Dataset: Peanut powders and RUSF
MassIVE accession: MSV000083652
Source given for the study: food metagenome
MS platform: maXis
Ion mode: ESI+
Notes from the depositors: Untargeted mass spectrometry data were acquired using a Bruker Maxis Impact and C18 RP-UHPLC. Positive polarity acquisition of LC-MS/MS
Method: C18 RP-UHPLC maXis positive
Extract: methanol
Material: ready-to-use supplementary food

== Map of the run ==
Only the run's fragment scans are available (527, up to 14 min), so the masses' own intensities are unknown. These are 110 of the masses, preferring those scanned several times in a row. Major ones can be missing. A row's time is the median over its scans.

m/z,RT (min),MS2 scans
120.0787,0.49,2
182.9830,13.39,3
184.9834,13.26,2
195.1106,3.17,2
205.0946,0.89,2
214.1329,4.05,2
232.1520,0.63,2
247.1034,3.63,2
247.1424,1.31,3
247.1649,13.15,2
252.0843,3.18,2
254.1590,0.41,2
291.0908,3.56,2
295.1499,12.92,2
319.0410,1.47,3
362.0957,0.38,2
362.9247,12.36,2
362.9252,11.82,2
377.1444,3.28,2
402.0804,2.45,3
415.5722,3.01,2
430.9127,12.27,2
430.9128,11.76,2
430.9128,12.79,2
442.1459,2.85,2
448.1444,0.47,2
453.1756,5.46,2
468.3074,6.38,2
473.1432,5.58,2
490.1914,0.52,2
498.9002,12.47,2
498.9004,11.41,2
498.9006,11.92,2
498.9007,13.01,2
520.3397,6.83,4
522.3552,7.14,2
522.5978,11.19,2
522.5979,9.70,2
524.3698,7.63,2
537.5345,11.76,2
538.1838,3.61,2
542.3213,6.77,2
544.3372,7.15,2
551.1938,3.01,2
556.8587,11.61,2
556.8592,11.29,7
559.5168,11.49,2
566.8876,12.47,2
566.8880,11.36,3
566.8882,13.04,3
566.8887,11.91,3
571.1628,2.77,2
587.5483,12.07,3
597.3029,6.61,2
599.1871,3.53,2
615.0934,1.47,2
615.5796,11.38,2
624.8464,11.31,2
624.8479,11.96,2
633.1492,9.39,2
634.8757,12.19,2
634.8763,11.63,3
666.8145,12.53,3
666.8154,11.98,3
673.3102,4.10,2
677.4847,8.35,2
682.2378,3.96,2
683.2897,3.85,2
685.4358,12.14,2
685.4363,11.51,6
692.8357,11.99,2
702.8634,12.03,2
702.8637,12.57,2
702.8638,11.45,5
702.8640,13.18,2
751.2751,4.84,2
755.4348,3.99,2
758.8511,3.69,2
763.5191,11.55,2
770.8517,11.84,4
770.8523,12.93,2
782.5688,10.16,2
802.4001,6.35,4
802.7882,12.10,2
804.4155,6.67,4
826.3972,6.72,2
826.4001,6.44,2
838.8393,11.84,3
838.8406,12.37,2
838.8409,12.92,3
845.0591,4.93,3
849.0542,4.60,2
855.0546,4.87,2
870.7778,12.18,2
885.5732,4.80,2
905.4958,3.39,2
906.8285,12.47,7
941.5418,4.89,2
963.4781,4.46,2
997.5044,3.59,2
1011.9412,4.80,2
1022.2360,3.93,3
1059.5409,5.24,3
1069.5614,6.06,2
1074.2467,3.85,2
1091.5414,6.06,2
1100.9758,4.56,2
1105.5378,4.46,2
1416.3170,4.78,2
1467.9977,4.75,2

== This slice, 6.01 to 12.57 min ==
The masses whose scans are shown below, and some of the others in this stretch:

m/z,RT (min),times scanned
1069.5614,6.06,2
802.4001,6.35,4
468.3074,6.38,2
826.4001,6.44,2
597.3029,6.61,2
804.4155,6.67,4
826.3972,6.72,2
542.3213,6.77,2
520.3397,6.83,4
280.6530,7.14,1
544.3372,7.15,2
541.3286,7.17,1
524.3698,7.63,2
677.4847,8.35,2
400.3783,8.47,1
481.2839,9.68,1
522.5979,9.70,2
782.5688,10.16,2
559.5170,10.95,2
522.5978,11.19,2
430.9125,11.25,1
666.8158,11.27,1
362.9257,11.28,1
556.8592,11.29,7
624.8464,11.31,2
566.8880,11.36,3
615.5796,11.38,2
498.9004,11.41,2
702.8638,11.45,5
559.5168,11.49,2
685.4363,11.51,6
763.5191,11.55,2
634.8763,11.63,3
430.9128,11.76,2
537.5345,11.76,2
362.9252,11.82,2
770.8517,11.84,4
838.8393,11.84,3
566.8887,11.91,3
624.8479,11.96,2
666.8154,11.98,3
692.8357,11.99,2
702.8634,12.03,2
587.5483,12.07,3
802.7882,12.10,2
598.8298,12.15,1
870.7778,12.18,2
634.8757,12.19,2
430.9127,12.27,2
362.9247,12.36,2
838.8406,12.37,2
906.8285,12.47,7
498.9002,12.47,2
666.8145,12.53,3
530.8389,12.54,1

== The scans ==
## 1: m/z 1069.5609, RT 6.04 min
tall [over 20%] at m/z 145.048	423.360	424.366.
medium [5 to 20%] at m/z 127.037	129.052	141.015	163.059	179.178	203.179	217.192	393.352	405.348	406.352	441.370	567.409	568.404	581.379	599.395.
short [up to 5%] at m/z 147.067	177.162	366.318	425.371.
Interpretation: [M+H]+ of C54H84O21; a weak lead is Soyasaponin bg, CC1=C(O)C(=O)CC(OC2CC(C)(C)CC3C4=CCC5C6(C)CCC(OC7OC(C(=O)O)C(O)C(O)C7OC7OC(CO)C(O)C(O)C7OC7OC(C)C(O)C(O)C7O)C(C)(CO)C6CCC5(C)C4(C)CCC23C)O1 or something close to it.
Peak formulas, by exact mass:
- 127.037: C6H7O3+
- 145.048: C6H9O4+
- 163.059: C6H11O5+
- 177.162: C13H21+
- 179.178: C13H23+
- 203.179: C15H23+
- 217.192: C16H25+
- 405.348: C30H45+
- 423.360: C30H47O+
- 441.370: C30H49O2+
- 599.395: C29H59O12+

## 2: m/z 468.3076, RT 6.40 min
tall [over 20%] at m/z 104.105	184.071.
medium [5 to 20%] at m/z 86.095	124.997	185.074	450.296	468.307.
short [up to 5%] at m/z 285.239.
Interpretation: LPC 14:0, C22H46NO7P, [M+H]+; lysophosphatidylcholine by its class-specific fragments. Branching and the place of the chain on the backbone are not determined.
Peak formulas, by exact mass:
- 86.095: C5H12N+
- 104.105: C5H14NO+
- 124.997: C2H6O4P+
- 184.071: C5H15NO4P+
- 285.239: C17H33O3+
- 450.296: C22H45NO6P+
- 468.307: precursor

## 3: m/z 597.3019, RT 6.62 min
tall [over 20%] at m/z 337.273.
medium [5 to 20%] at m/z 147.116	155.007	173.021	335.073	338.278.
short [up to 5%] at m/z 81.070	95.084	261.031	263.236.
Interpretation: Tentatively the lipid LPI 18:2 (C27H49O12P, [M+H]+).
Peak formulas, by exact mass:
- 81.070: C6H9+
- 95.084: C7H11+
- 147.116: C11H15+
- 155.007: C3H8O5P+
- 263.236: C18H31O+
- 335.073: C9H20O11P+
- 337.273: C21H37O3+

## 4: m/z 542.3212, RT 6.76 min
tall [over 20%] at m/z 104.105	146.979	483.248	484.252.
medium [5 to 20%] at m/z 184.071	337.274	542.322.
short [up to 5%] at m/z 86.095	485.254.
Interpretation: C26H50NNaO7P+; most likely C26H50NO7P as [M+Na]+. No structure assigned. Likely class: Glycerophospholipids.
Peak formulas, by exact mass:
- 86.095: C5H12N+
- 104.105: C5H14NO+
- 146.979: C2H5NaO4P+
- 483.248: C23H41NaO7P+
- 542.322: precursor

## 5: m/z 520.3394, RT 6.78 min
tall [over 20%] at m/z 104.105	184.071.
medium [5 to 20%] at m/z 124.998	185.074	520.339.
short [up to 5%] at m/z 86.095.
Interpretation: Elutes with scan 4, and together they fit one molecule, C26H50NO7P, as [M+Na]+ there and [M+H]+ here. [M+H]+ of LPC 18:2, C26H50NO7P (rule-based lipid annotation).
Peak formulas, by exact mass:
- 86.095: C5H12N+
- 104.105: C5H14NO+
- 124.998: C2H6O4P+
- 184.071: C5H15NO4P+
- 520.339: precursor

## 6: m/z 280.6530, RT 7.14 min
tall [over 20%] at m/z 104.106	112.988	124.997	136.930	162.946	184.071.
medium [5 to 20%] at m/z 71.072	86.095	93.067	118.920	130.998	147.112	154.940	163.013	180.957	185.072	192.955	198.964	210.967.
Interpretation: Likely inorganic or metal-containing ion.

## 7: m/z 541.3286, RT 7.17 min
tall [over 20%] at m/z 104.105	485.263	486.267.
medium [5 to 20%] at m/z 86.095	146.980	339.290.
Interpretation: Precursor loses C4H8 to 485.263. Fragments with one fitting formula: 104.105 C5H14NO+, 86.095 C5H12N+.

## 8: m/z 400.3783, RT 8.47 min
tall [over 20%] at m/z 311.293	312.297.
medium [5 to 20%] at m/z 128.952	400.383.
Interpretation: Best ion formula, uncertain: C24H50NO3+. A better scan would help confirm this.
Chance of each structure for C24H50NO3 [M]+:
- 0.33 2-hydroxyethyl-dimethyl-(2-octadecanoyloxyethyl)azanium, CCCCCCCCCCCCCCCCCC(=O)OCC[N+](C)(C)CCO
- 0.67 something else
Peak formulas, by exact mass:
- 311.293: C20H39O2+

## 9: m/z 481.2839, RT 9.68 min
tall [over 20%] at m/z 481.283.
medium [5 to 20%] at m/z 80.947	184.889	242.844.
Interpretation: The ion is C28H43NaO3P+. This ion alone may not settle the call.

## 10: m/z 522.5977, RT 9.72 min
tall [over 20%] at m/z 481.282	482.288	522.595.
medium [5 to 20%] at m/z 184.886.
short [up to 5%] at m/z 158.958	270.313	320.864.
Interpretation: Best ion formula, uncertain: C36H76N+. A better scan would help confirm this. Some main peaks are unassigned, so the spectrum may be mixed.

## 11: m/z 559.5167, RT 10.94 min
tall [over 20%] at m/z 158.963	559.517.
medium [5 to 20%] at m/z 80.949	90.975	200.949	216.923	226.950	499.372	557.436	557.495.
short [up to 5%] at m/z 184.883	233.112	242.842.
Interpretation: Likely inorganic or metal-containing ion.

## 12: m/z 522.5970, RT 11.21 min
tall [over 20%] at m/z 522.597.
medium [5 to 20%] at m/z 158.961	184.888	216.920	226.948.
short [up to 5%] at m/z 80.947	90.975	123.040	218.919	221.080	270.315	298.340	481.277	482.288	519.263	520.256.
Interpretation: Likely inorganic or metal-containing ion.

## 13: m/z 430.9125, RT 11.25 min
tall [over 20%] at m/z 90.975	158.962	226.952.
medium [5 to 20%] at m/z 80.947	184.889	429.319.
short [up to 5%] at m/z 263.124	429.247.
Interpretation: Likely salt cluster ion.

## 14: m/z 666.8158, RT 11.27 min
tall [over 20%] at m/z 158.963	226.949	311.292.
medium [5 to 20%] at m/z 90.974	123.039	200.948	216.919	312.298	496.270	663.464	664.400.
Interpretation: Likely inorganic or metal-containing ion.

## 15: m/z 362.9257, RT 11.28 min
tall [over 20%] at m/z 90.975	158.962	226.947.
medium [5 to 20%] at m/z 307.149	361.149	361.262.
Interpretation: Likely salt cluster ion.

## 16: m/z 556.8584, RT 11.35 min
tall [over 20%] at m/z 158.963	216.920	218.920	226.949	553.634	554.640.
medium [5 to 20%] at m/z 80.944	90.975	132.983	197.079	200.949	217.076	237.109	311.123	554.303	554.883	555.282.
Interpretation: Likely inorganic or metal-containing ion.

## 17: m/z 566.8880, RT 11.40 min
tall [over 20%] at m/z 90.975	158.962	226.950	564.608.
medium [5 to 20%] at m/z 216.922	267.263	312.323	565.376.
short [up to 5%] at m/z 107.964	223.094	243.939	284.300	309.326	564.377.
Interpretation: Likely salt cluster ion.

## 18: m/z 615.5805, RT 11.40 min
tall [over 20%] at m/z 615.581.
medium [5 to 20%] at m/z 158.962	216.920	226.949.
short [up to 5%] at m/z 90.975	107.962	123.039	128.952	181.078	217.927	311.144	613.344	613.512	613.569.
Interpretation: Likely inorganic or metal-containing ion.

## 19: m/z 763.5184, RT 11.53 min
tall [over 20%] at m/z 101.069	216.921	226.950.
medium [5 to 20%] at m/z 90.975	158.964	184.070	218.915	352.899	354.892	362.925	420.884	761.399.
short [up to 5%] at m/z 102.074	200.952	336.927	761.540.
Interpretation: Best ion formula, uncertain: C42H77NaO8P+. This ion alone may not settle the call. Some main peaks are unassigned, so the spectrum may be mixed.

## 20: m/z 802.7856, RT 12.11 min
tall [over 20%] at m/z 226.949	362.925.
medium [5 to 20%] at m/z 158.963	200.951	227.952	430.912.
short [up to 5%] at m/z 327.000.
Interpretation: Reads as salt cluster ion (C9H13O20Cl2Na11K+).

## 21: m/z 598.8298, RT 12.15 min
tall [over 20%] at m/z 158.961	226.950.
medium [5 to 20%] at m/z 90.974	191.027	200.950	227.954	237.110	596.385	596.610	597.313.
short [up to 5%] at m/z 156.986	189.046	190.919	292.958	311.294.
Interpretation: Likely inorganic or metal-containing ion. A better scan would help confirm this.

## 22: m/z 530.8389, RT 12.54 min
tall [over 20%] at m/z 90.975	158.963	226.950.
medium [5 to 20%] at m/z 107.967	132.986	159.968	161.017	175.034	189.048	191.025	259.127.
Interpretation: Reads as salt cluster ion (C5H9O12Cl2Na7K+).

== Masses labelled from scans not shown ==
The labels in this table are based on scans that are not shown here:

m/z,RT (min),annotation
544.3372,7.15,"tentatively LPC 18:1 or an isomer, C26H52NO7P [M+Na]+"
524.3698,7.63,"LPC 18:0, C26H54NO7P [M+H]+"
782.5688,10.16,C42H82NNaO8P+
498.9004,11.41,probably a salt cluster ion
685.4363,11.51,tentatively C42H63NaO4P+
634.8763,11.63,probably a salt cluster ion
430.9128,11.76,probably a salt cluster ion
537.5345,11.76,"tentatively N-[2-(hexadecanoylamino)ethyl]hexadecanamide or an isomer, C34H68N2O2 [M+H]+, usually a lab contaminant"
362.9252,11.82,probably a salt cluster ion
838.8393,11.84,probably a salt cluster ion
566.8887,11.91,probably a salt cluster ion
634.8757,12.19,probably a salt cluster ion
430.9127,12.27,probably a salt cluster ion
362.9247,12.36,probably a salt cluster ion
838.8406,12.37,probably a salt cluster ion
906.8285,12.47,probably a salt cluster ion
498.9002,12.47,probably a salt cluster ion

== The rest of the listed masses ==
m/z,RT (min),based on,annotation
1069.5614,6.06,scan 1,"tentatively Soyasaponin bg or an isomer, C54H84O21 [M+H]+"
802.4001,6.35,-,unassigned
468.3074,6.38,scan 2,"LPC 14:0, C22H46NO7P [M+H]+"
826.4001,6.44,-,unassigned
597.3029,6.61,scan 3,"tentatively LPI 18:2, C27H49O12P [M+H]+"
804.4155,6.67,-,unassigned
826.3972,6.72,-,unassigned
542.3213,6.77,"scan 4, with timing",probably [M+Na]+ of the molecule that gives 520.3397 (LPC 18:2)
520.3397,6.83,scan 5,"LPC 18:2, C26H50NO7P [M+H]+"
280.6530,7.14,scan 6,probably an inorganic or metal-containing ion
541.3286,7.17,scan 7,unassigned
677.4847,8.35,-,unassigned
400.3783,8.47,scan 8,tentatively C24H50NO3+
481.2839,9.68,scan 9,probably C28H43NaO3P+
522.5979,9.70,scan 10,tentatively C36H76N+ (the spectrum may be mixed)
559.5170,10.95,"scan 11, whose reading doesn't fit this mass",unassigned
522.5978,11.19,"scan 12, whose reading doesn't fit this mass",unassigned
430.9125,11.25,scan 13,probably a salt cluster ion
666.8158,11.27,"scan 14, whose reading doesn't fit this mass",unassigned
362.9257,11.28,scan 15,probably a salt cluster ion
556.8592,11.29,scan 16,probably an inorganic or metal-containing ion
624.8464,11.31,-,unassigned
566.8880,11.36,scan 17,probably a salt cluster ion
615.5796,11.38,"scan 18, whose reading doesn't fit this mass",unassigned
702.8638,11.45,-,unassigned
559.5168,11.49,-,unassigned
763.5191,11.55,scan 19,tentatively C42H77NaO8P+ (the spectrum may be mixed)
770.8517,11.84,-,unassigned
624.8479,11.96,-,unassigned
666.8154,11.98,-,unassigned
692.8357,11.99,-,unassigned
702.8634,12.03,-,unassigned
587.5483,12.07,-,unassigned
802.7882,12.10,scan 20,probably a salt cluster ion
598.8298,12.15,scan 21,probably an inorganic or metal-containing ion
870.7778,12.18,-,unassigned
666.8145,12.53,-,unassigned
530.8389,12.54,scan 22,probably a salt cluster ion

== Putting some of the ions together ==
- At 6.83 min, 2 masses probably come from one molecule, LPC 18:2 (C26H50NO7P): 520.3397 [M+H]+ and 542.3213 [M+Na]+.